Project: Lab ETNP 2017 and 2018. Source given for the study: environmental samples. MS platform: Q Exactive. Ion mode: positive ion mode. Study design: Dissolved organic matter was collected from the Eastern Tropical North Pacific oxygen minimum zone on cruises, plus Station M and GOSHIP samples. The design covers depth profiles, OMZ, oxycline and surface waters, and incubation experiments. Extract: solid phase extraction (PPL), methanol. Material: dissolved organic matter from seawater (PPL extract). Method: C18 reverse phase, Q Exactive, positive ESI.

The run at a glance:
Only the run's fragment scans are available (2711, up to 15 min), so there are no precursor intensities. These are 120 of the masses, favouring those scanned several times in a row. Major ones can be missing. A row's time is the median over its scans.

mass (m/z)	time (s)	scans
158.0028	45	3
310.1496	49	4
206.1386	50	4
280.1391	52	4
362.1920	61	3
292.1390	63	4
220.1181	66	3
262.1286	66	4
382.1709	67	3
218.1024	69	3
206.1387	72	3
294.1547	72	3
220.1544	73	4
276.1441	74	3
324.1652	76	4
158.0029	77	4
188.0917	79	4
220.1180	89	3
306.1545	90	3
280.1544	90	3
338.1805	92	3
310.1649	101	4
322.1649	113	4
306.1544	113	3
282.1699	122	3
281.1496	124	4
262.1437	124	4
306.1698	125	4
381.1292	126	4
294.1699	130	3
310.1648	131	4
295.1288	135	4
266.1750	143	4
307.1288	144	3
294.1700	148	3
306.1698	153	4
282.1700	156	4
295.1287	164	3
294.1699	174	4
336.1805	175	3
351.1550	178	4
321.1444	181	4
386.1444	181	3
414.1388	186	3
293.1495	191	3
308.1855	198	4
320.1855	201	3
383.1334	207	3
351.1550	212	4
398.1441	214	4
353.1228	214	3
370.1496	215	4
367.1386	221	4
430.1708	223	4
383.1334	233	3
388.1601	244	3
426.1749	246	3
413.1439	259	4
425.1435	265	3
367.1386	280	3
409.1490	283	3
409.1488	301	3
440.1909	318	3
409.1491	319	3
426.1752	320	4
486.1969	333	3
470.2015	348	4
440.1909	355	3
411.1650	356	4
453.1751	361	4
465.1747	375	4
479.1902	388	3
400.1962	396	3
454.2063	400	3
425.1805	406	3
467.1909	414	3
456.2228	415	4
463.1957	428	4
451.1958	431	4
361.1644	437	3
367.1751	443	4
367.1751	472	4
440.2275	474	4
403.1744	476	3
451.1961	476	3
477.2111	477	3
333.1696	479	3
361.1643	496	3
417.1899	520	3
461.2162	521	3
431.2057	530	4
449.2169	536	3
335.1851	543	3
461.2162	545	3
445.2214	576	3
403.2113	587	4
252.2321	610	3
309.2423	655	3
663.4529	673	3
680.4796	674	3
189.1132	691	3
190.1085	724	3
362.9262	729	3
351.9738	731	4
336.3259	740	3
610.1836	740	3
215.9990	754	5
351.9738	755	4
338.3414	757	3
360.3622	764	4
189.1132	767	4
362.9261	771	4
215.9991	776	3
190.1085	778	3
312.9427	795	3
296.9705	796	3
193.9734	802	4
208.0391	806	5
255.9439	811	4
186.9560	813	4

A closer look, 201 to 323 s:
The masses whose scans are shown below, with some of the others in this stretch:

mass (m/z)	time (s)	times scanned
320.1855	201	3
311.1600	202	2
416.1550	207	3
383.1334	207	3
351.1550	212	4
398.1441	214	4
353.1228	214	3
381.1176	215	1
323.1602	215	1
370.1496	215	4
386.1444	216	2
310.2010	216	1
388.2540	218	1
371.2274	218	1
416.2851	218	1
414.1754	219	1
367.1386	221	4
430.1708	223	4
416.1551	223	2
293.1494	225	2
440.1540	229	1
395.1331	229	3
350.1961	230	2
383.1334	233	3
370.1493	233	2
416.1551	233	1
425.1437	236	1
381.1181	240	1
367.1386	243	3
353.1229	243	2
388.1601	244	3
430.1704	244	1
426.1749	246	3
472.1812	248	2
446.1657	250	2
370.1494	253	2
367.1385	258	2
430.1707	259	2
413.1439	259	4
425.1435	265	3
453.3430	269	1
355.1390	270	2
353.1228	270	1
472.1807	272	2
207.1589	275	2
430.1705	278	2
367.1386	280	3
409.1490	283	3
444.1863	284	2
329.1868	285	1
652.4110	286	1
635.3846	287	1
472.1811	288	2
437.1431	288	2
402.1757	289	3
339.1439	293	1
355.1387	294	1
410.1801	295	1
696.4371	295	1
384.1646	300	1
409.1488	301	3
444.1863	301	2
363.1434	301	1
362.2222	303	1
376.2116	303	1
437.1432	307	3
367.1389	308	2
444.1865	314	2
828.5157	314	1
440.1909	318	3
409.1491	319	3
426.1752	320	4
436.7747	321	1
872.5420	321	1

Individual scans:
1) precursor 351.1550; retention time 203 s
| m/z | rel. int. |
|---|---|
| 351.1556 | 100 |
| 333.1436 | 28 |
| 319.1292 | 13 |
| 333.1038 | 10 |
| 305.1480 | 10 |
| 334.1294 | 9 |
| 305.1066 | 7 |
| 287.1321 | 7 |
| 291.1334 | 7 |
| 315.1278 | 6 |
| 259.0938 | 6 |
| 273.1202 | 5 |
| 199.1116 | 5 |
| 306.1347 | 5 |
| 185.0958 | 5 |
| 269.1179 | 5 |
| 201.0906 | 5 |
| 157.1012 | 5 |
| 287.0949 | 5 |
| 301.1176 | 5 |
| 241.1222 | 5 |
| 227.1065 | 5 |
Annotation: Tentative composition C17H23N2O6+.
Fragment ions:
- 351.1556 = C17H23N2O6+ (precursor)
- 334.1294 = C17H20NO6+ (loss of NH3)
- 333.1436 = C17H21N2O5+ (loss of H2O)
- 319.1292 = C16H19N2O5+ (loss of CH4O)
- 301.1176 = C16H17N2O4+
- 291.1334 = C15H19N2O4+ (loss of C2H4O2)
- 273.1202 = C12H19NO6+•
- 241.1222 = C16H17O2+
- 227.1065 = C15H15O2+
- 201.0906 = C13H13O2+
- 199.1116 = C14H15O+
- 185.0958 = C13H13O+
- 157.1012 = C12H13+

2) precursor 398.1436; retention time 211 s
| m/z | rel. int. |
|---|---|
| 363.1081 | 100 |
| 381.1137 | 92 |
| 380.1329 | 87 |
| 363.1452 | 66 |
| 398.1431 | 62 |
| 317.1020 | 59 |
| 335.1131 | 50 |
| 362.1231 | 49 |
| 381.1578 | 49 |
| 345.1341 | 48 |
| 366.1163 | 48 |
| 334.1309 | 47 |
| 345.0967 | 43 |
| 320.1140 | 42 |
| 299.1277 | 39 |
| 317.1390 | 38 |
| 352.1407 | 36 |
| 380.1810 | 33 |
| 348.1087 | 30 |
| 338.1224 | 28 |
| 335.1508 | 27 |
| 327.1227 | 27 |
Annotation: Tentative composition C18H24NO9+.

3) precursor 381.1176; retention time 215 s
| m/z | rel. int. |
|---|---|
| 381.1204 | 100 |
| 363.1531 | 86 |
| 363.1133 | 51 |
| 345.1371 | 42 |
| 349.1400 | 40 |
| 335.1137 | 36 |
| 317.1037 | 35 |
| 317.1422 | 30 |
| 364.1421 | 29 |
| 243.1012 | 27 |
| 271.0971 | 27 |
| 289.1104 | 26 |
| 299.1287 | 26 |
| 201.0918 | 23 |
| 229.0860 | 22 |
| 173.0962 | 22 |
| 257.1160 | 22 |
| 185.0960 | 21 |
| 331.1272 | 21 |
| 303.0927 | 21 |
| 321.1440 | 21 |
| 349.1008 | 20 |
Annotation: Ion formula C18H21O9+; adduct and structure open. A better scan would help confirm this.

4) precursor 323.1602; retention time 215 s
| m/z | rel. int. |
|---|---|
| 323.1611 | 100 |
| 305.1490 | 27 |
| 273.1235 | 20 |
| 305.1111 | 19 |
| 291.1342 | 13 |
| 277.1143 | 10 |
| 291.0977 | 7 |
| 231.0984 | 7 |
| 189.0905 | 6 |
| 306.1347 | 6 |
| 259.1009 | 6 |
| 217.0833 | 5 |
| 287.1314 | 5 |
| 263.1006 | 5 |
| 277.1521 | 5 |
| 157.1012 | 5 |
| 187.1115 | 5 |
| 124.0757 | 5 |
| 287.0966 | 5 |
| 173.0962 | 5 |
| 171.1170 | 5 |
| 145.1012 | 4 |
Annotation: Tentative composition C16H23N2O5+.
Fragment ions:
- 323.1611 = C16H23N2O5+ (precursor)
- 305.1490 = C16H21N2O4+ (loss of H2O)
- 291.1342 = C15H19N2O4+ (loss of CH4O)
- 273.1235 = C15H17N2O3+
- 231.0984 = C9H15N2O5+ (loss of C7H8)
- 189.0905 = C12H13O2+
- 187.1115 = C13H15O+
- 173.0962 = C12H13O+
- 171.1170 = C13H15+
- 157.1012 = C12H13+
- 145.1012 = C11H13+
- 124.0757 = C7H10NO+

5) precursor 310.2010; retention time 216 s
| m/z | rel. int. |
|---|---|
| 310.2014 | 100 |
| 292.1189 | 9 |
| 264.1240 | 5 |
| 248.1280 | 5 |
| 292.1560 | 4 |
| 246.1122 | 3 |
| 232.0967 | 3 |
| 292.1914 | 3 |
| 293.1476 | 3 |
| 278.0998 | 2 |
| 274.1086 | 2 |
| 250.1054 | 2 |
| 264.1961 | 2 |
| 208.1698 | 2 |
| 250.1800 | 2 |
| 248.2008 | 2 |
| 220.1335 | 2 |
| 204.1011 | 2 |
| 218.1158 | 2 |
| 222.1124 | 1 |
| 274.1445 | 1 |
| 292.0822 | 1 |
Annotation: Ion formula C17H28NO4+; adduct and structure open. A better scan would help confirm this.

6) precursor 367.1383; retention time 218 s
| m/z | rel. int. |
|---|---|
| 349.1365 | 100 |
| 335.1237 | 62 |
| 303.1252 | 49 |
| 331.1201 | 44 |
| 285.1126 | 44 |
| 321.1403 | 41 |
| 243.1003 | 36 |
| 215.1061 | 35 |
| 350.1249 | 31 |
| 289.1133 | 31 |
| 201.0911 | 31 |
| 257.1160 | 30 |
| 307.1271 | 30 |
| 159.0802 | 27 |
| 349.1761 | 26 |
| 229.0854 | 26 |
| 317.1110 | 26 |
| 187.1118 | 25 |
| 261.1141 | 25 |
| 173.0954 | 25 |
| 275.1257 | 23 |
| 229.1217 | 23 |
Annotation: Ion formula C18H23O8+; adduct and structure open. A better scan would help confirm this.

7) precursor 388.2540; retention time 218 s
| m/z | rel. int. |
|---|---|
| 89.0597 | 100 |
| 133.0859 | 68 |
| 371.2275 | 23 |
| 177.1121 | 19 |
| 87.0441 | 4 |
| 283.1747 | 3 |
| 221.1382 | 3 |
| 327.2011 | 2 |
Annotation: [M+NH4]+ of C16H34O9: Octaethylene glycol, OCCOCCOCCOCCOCCOCCOCCOCCO. Class: Organooxygen compounds.
Ranked candidates for C16H34O9 [M+NH4]+:
- Octaethylene glycol, OCCOCCOCCOCCOCCOCCOCCOCCO: 0.91
- not listed: 0.09
Fragment ions:
- 371.2275 = C16H35O9+ (loss of NH3)
- 177.1121 = C8H17O4+ from *CCOCCOCCOCCO
- 133.0859 = C6H13O3+ from *CCOCCOCCO
- 89.0597 = C4H9O2+ from *CCOCCO
- 87.0441 = C4H7O2+

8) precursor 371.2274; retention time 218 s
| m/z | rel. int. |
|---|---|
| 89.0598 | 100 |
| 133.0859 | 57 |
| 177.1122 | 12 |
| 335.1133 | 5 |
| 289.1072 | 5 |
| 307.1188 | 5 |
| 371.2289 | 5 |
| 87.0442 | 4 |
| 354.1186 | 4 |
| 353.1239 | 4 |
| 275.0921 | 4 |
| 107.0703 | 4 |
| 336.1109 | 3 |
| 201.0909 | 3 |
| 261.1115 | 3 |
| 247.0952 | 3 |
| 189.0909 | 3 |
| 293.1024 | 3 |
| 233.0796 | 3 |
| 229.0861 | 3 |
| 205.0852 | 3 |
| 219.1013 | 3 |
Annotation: Appears at about the same time as scan 7, and together they fit one molecule, C16H34O9, as [M+NH4]+ there and [M+H]+ here. [M+H]+ of C16H34O9; best candidate, uncertain: Octaethylene glycol, OCCOCCOCCOCCOCCOCCOCCOCCO.
Ranked candidates for C16H34O9 [M+H]+:
- Octaethylene glycol, OCCOCCOCCOCCOCCOCCOCCOCCO: 0.64
- not listed: 0.36
Fragment ions:
- 371.2289 = C16H35O9+ (precursor)
- 177.1122 = C8H17O4+
- 133.0859 = C6H13O3+
- 89.0598 = C4H9O2+
- 87.0442 = C4H7O2+

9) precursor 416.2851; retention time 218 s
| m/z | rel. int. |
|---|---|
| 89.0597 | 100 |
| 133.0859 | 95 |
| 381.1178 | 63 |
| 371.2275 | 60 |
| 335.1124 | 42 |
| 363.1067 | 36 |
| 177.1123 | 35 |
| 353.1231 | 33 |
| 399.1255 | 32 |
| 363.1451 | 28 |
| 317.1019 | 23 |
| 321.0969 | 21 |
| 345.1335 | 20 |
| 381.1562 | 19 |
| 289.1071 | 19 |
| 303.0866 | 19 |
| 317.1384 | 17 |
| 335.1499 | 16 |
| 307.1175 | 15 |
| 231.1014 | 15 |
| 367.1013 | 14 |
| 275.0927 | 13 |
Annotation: Ion formula C18H42NO9+; adduct and structure open. A better scan would help confirm this. Much of the strong signal is not assigned to this ion.

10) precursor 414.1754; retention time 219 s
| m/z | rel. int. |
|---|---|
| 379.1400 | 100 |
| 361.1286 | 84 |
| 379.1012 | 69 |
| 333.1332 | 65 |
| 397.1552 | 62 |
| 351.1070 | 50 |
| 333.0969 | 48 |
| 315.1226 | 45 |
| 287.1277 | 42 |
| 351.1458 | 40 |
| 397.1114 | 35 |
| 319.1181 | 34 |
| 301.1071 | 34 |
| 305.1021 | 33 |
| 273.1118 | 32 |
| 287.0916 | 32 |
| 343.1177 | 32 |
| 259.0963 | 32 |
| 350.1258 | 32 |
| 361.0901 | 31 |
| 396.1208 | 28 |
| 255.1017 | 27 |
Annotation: Ion C19H28NO9+, likely [M+NH4]+ of C19H24O9; structure open.
Fragment ions:
- 361.1286 = C19H21O7+ (loss of 2 H2O + NH3)
- 351.1070 = C17H19O8+
- 343.1177 = C19H19O6+
- 333.1332 = C18H21O6+
- 333.0969 = C17H17O7+
- 319.1181 = C17H19O6+
- 315.1226 = C18H19O5+
- 305.1021 = C16H17O6+
- 301.1071 = C17H17O5+
- 287.1277 = C17H19O4+
- 287.0916 = C16H15O5+
- 273.1118 = C16H17O4+
- 255.1017 = C16H15O3+

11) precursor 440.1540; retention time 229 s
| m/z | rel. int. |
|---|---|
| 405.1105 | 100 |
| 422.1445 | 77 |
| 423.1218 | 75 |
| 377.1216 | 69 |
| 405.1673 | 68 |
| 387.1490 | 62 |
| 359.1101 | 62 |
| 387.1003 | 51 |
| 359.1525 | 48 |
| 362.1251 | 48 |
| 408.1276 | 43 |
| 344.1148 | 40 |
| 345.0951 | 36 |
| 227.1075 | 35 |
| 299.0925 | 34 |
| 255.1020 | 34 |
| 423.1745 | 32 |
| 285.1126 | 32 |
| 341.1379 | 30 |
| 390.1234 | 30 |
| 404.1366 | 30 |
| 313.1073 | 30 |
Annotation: Precursor loses H2O to 422.1445, CH4O to 408.1276. No formula scored well. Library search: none.

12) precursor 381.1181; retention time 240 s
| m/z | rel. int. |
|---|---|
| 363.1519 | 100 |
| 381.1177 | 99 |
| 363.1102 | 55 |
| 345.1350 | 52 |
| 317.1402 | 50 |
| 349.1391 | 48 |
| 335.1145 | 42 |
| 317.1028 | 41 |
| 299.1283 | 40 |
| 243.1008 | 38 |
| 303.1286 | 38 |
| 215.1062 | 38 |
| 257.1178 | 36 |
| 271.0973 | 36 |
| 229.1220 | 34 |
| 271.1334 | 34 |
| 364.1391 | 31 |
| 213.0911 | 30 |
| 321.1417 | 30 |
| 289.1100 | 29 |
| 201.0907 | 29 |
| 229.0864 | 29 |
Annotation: Tentative composition C18H21O9+.
Fragment ions:
- 381.1177 = C18H21O9+ (precursor)
- 317.1028 = C17H17O6+ (loss of CH2O2 + H2O)
- 271.0973 = C16H15O4+
- 257.1178 = C16H17O3+
- 243.1008 = C15H15O3+
- 229.1220 = C15H17O2+
- 229.0864 = C14H13O3+
- 215.1062 = C14H15O2+
- 213.0911 = C14H13O2+
- 201.0907 = C13H13O2+

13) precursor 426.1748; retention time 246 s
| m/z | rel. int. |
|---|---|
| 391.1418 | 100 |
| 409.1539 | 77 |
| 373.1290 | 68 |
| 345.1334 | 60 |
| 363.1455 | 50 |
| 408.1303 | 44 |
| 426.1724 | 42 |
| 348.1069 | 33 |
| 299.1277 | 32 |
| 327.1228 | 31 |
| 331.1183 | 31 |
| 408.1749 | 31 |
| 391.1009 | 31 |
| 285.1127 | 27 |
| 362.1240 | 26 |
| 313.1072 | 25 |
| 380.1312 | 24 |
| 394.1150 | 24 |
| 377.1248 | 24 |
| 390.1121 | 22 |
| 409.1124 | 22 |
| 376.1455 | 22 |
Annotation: Ion formula C20H28NO9+; adduct and structure open.

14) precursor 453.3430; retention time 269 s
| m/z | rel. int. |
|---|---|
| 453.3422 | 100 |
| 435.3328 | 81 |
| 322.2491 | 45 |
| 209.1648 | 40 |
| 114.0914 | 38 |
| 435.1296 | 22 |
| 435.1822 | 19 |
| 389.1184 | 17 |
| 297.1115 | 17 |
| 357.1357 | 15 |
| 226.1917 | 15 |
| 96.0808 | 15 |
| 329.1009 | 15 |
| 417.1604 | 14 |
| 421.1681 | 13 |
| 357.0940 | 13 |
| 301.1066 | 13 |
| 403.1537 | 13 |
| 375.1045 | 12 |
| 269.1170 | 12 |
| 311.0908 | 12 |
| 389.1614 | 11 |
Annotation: Tentative composition C24H45N4O4+. A better scan would help confirm this.

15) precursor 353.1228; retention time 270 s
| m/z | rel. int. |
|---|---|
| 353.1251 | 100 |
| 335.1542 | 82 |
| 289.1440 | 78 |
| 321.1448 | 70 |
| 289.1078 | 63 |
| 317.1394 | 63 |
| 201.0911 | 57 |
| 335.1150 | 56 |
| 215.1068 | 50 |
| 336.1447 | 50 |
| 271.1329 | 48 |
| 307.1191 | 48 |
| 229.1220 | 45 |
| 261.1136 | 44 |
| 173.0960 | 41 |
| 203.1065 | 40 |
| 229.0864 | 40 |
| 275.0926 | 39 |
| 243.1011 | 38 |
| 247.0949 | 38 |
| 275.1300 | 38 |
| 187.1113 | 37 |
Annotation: Ion C17H21O8+, likely [M+H]+ of C17H20O8; structure open.
Fragment ions:
- 353.1251 = C17H21O8+ (precursor)
- 289.1078 = C16H17O5+ (loss of CH2O2 + H2O)
- 243.1011 = C15H15O3+
- 229.1220 = C15H17O2+
- 229.0864 = C14H13O3+
- 215.1068 = C14H15O2+
- 203.1065 = C13H15O2+
- 201.0911 = C13H13O2+
- 187.1113 = C13H15O+
- 173.0960 = C12H13O+

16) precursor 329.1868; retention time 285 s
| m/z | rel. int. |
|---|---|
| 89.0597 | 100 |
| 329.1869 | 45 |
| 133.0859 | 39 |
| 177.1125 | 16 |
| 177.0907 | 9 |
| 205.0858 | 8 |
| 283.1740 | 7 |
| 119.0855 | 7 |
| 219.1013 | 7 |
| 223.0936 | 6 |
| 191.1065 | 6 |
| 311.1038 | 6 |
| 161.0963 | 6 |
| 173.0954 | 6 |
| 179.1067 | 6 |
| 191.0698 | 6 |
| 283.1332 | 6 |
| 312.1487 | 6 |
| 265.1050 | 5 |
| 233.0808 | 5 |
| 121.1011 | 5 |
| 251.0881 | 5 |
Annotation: Low-mass fragments fit 133.0859 C6H13O3+, 121.1011 C9H13+, 119.0855 C9H11+, 89.0597 C4H9O2+. Possible markers: 133.0859 (polyethylene glycol unit), 89.0597 (polyethylene glycol unit). No formula scored well. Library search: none.

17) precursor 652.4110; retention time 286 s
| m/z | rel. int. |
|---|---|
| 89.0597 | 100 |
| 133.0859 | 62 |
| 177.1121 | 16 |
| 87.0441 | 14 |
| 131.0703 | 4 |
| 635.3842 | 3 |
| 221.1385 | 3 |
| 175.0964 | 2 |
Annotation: [M+NH4]+ of C28H58O15. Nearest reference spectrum HO-PEG14-OH, O(CCOCCOCCO)CCOCCOCCOCCOCCOCCOCCOCCOCCOCCOCCO; the fit is partial, so an isomer is as likely.
Fragment ions:
- 221.1385 = C10H21O5+
- 177.1121 = C8H17O4+
- 175.0964 = C8H15O4+
- 133.0859 = C6H13O3+
- 131.0703 = C6H11O3+
- 89.0597 = C4H9O2+
- 87.0441 = C4H7O2+

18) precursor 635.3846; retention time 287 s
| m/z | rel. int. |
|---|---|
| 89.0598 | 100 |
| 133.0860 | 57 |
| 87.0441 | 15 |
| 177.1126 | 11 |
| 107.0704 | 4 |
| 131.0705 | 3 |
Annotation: Elutes with scan 17, and together they fit one molecule, C28H58O15, as [M+NH4]+ there and [M+H]+ here. Likely HO-PEG14-OH, OCCOCCOCCOCCOCCOCCOCCOCCOCCOCCOCCOCCOCCOCCO (C28H58O15, [M+H]+). Class: Organooxygen compounds.
Ranked candidates for C28H58O15 [M+H]+:
- HO-PEG14-OH, OCCOCCOCCOCCOCCOCCOCCOCCOCCOCCOCCOCCOCCOCCO: 0.83
- not listed: 0.17
Fragment ions:
- 177.1126 = C8H17O4+ from *CCOCCOCCOCCO
- 133.0860 = C6H13O3+ from *CCOCCOCCO
- 107.0704 = C4H11O3+ from *OCCOCCO
- 89.0598 = C4H9O2+ from *CCOCCO
- 87.0441 = C4H7O2+

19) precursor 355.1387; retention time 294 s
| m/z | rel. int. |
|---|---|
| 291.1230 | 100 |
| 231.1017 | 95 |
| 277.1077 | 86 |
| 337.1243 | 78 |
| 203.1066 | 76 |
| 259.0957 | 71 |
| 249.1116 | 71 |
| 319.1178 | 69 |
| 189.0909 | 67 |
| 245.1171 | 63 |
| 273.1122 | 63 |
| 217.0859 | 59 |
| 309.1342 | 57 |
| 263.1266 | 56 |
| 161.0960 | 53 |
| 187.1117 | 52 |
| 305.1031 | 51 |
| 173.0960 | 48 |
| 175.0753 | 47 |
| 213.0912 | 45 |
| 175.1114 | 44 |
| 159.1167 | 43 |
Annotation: Ion C17H23O8+, likely [M+H]+ of C17H22O8; structure open.
Fragment ions:
- 319.1178 = C17H19O6+ (loss of 2 H2O)
- 309.1342 = C16H21O6+ (loss of CH2O2)
- 291.1230 = C16H19O5+ (loss of CH2O2 + H2O)
- 277.1077 = C15H17O5+ (loss of C2H6O3)
- 273.1122 = C16H17O4+
- 259.0957 = C15H15O4+
- 249.1116 = C14H17O4+
- 245.1171 = C15H17O3+
- 231.1017 = C14H15O3+
- 217.0859 = C13H13O3+
- 213.0912 = C14H13O2+
- 203.1066 = C13H15O2+
- 189.0909 = C12H13O2+
- 187.1117 = C13H15O+
- 175.1114 = C12H15O+
- 175.0753 = C11H11O2+
- 173.0960 = C12H13O+
- 161.0960 = C11H13O+
- 159.1167 = C12H15+

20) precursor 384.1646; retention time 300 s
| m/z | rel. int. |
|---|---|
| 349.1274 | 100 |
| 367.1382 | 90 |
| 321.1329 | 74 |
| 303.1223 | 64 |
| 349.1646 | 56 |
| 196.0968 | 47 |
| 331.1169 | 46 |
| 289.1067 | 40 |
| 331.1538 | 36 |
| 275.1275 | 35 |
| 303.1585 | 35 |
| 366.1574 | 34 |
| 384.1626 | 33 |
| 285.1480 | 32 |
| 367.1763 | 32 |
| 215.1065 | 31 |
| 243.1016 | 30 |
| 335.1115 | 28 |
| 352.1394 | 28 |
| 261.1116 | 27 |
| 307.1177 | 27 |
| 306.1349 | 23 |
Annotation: Ion formula C18H26NO8+; adduct and structure open.
Fragment ions:
- 384.1626 = C18H26NO8+ (precursor)
- 367.1382 = C18H23O8+ (loss of NH3)
- 352.1394 = C17H22NO7+ (loss of CH4O)
- 349.1274 = C18H21O7+ (loss of H2O + NH3)
- 335.1115 = C17H19O7+
- 331.1169 = C18H19O6+ (loss of 2 H2O + NH3)
- 321.1329 = C17H21O6+ (loss of CH5NO2)
- 307.1177 = C16H19O6+ (loss of C2H7NO2)
- 303.1223 = C17H19O5+
- 289.1067 = C16H17O5+
- 275.1275 = C16H19O4+
- 261.1116 = C15H17O4+
- 243.1016 = C15H15O3+
- 215.1065 = C14H15O2+
- 196.0968 = C10H14NO3+

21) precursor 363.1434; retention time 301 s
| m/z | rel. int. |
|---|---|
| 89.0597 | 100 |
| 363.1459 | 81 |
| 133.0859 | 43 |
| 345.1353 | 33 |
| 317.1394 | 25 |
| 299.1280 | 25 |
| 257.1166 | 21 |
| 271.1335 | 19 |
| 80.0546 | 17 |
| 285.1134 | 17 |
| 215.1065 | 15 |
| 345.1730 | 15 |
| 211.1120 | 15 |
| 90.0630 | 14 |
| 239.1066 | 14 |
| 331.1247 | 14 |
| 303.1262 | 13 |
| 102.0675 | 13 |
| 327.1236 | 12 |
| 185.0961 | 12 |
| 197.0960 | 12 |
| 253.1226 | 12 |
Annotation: Ion C19H23O7+, likely [M+H]+ of C19H22O7; structure open.
Fragment ions:
- 363.1459 = C19H23O7+ (precursor)
- 327.1236 = C19H19O5+ (loss of 2 H2O)
- 317.1394 = C18H21O5+ (loss of CH2O2)
- 299.1280 = C18H19O4+ (loss of CH2O2 + H2O)
- 271.1335 = C17H19O3+ (loss of C2H4O4)
- 257.1166 = C16H17O3+
- 253.1226 = C17H17O2+
- 239.1066 = C16H15O2+
- 215.1065 = C14H15O2+
- 211.1120 = C15H15O+
- 197.0960 = C14H13O+
- 185.0961 = C13H13O+
- 133.0859 = C6H13O3+
- 89.0597 = C4H9O2+

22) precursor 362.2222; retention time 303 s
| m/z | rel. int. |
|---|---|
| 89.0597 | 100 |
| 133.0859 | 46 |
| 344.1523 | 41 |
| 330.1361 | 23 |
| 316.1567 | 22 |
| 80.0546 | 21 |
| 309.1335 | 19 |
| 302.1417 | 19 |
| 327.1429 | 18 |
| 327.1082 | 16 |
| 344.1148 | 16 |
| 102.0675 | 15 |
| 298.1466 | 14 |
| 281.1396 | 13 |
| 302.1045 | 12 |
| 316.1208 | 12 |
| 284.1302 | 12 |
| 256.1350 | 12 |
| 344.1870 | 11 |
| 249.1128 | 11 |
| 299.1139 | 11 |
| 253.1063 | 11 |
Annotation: Low-mass fragments fit 133.0859 C6H13O3+, 89.0597 C4H9O2+. Possible markers: 133.0859 (polyethylene glycol unit), 89.0597 (polyethylene glycol unit). No formula scored well. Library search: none.

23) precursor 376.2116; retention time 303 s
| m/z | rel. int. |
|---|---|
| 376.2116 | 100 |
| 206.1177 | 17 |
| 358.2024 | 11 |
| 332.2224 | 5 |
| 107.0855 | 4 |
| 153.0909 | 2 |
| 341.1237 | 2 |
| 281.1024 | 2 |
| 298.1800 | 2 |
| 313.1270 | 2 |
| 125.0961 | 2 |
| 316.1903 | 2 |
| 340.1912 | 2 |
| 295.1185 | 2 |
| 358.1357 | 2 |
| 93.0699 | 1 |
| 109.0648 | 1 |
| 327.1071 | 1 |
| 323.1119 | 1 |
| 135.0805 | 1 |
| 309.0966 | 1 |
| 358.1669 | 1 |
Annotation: Ion C21H30NO5+, likely [M+H]+ of C21H29NO5; structure open.
Fragment ions:
- 376.2116 = C21H30NO5+ (precursor)
- 358.2024 = C21H28NO4+ (loss of H2O)
- 340.1912 = C21H26NO3+ (loss of 2 H2O)
- 332.2224 = C20H30NO3+ (loss of CO2)
- 316.1903 = C19H26NO3+ (loss of C2H4O2)
- 298.1800 = C19H24NO2+ (loss of C2H6O3)
- 206.1177 = C12H16NO2+
- 153.0909 = C9H13O2+
- 135.0805 = C9H11O+
- 125.0961 = C8H13O+
- 109.0648 = C7H9O+
- 107.0855 = C8H11+
- 93.0699 = C7H9+

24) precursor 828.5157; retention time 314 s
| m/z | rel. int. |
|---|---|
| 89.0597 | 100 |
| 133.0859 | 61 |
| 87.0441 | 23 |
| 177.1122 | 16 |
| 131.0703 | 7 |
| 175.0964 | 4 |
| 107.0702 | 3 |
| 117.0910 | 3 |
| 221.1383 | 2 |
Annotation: Likely OCCOCCOCCOCCOCCOCCOCCOCCOCCOCCOCCOCCOCCOCCOCCOCCOCCOCCO (C36H74O19, [M+NH4]+). Class: Organooxygen compounds.
Ranked candidates for C36H74O19 [M+NH4]+:
- OCCOCCOCCOCCOCCOCCOCCOCCOCCOCCOCCOCCOCCOCCOCCOCCOCCOCCO: 0.70
- not listed: 0.30
Fragment ions:
- 177.1122 = C8H17O4+ from *CCOCCOCCOCCO
- 133.0859 = C6H13O3+ from *CCOCCOCCO
- 131.0703 = C6H11O3+
- 89.0597 = C4H9O2+ from *CCOCCO
- 87.0441 = C4H7O2+

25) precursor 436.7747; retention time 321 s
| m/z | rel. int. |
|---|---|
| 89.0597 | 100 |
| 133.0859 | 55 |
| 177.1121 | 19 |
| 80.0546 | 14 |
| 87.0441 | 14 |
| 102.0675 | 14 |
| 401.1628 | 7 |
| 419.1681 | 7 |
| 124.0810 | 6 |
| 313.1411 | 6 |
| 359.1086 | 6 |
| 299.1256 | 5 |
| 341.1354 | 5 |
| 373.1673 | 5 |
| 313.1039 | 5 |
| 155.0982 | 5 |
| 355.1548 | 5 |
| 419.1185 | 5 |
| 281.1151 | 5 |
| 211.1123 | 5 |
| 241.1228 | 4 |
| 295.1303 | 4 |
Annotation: Low-mass fragments fit 133.0859 C6H13O3+, 89.0597 C4H9O2+, 87.0441 C4H7O2+. Possible markers: 133.0859 (polyethylene glycol unit), 89.0597 (polyethylene glycol unit). No formula scored well. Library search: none.

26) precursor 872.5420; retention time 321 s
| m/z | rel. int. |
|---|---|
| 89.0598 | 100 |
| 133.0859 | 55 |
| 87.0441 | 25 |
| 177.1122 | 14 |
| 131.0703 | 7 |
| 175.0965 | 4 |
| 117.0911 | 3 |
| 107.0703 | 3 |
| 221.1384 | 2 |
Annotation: Likely OCCOCCOCCOCCOCCOCCOCCOCCOCCOCCOCCOCCOCCOCCOCCOCCOCCOCCOCCO (C38H78O20, [M+NH4]+). Class: Organooxygen compounds.
Ranked candidates for C38H78O20 [M+NH4]+:
- OCCOCCOCCOCCOCCOCCOCCOCCOCCOCCOCCOCCOCCOCCOCCOCCOCCOCCOCCO: 0.73
- not listed: 0.27
Fragment ions:
- 177.1122 = C8H17O4+ from *CCOCCOCCOCCO
- 175.0965 = C8H15O4+
- 133.0859 = C6H13O3+ from *CCOCCOCCO
- 131.0703 = C6H11O3+
- 89.0598 = C4H9O2+ from *CCOCCO
- 87.0441 = C4H7O2+

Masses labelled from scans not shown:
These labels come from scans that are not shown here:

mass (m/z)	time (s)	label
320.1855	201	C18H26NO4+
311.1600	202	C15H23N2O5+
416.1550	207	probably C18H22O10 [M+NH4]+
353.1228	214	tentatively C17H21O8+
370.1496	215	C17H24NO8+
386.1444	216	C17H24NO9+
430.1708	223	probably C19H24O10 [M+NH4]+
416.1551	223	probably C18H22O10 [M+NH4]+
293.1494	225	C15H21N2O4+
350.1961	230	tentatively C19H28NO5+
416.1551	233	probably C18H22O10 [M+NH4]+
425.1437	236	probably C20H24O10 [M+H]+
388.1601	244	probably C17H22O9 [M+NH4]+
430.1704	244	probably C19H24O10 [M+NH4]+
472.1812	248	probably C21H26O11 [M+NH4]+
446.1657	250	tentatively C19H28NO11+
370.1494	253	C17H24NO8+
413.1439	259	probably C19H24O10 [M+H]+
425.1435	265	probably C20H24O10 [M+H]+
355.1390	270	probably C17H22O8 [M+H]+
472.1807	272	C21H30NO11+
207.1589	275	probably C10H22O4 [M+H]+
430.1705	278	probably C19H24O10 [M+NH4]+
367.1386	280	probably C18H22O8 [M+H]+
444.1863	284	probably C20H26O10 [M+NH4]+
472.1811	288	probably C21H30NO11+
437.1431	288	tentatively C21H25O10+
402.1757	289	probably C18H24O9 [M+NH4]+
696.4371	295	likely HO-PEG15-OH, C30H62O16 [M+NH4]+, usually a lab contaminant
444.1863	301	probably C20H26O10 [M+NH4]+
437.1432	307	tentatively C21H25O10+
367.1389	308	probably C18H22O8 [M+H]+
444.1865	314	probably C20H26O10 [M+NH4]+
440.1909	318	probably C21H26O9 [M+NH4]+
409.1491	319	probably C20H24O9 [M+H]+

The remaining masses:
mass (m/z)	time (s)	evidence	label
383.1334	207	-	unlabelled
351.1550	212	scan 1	tentatively C17H23N2O6+
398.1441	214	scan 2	tentatively C18H24NO9+
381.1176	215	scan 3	probably C18H21O9+
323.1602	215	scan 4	tentatively C16H23N2O5+
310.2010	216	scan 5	probably C17H28NO4+
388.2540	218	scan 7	Octaethylene glycol, C16H34O9 [M+NH4]+, usually a lab contaminant
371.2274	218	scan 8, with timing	probably [M+H]+ of the molecule that gives 388.2540 (Octaethylene glycol), usually a lab contaminant
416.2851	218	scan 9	probably C18H42NO9+ (the spectrum may be mixed), in a PEG-type series, so probably a contaminant
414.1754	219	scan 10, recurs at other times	probably C19H24O9 [M+NH4]+ (perhaps background, or a peak's tail)
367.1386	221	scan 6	probably C18H23O8+
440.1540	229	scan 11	unlabelled
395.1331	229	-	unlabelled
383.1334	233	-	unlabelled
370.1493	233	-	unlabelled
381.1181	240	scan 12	tentatively C18H21O9+
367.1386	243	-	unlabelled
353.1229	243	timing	probably [M+H-H2O]+ of the molecule that gives 388.1601 (C17H22O9)
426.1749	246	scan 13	probably C20H28NO9+
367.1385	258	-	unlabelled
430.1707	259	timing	probably [M+NH4]+ of the molecule that gives 413.1439 (C19H24O10)
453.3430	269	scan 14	tentatively C24H45N4O4+
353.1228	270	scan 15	probably C17H20O8 [M+H]+
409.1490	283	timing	probably [M+H-H2O]+ of the molecule that gives 444.1863 (C20H26O10)
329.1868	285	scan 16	unlabelled
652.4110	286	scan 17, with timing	probably [M+NH4]+ of the molecule that gives 635.3846 (likely HO-PEG14-OH), usually a lab contaminant
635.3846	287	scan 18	likely HO-PEG14-OH, C28H58O15 [M+H]+, usually a lab contaminant
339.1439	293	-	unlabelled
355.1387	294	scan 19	probably C17H22O8 [M+H]+
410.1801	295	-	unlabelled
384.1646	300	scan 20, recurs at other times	C18H26NO8+ (perhaps background, or a peak's tail)
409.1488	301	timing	probably [M+H-H2O]+ of the molecule that gives 444.1863 (C20H26O10)
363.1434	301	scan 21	probably C19H22O7 [M+H]+
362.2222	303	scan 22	unlabelled
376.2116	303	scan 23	probably C21H29NO5 [M+H]+
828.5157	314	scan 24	likely OCCOCCOCCOCCOCCOCCOCCOCCOCCOCCOCCOCCOCCOCCOCCOCCOCCOCCO, C36H74O19 [M+NH4]+, usually a lab contaminant
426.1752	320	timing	probably [M+NH4]+ of the molecule that gives 409.1491 (C20H24O9)
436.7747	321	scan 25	unlabelled
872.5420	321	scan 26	likely OCCOCCOCCOCCOCCOCCOCCOCCOCCOCCOCCOCCOCCOCCOCCOCCOCCOCCOCCO, C38H78O20 [M+NH4]+, usually a lab contaminant

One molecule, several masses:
- At 218 s, 2 masses probably come from one molecule, Octaethylene glycol (C16H34O9), usually a lab contaminant: 388.2540 [M+NH4]+ and 371.2274 [M+H]+.
- At 244 s, 2 masses probably come from one molecule, C17H22O9: 388.1601 [M+NH4]+ and 353.1229 [M+H-H2O]+.
- At 259 s, 2 masses probably come from one molecule, C19H24O10: 413.1439 [M+H]+ and 430.1707 [M+NH4]+.
- At 284 s, 2 masses probably come from one molecule, C20H26O10: 444.1863 [M+NH4]+ and 409.1490 [M+H-H2O]+.
- At 287 s, 2 masses probably come from one molecule, likely HO-PEG14-OH (C28H58O15), usually a lab contaminant: 635.3846 [M+H]+ and 652.4110 [M+NH4]+.
- At 301 s, 2 masses probably come from one molecule, C20H26O10: 444.1863 [M+NH4]+ and 409.1488 [M+H-H2O]+.
- At 319 s, 2 masses probably come from one molecule, C20H24O9: 409.1491 [M+H]+ and 426.1752 [M+NH4]+.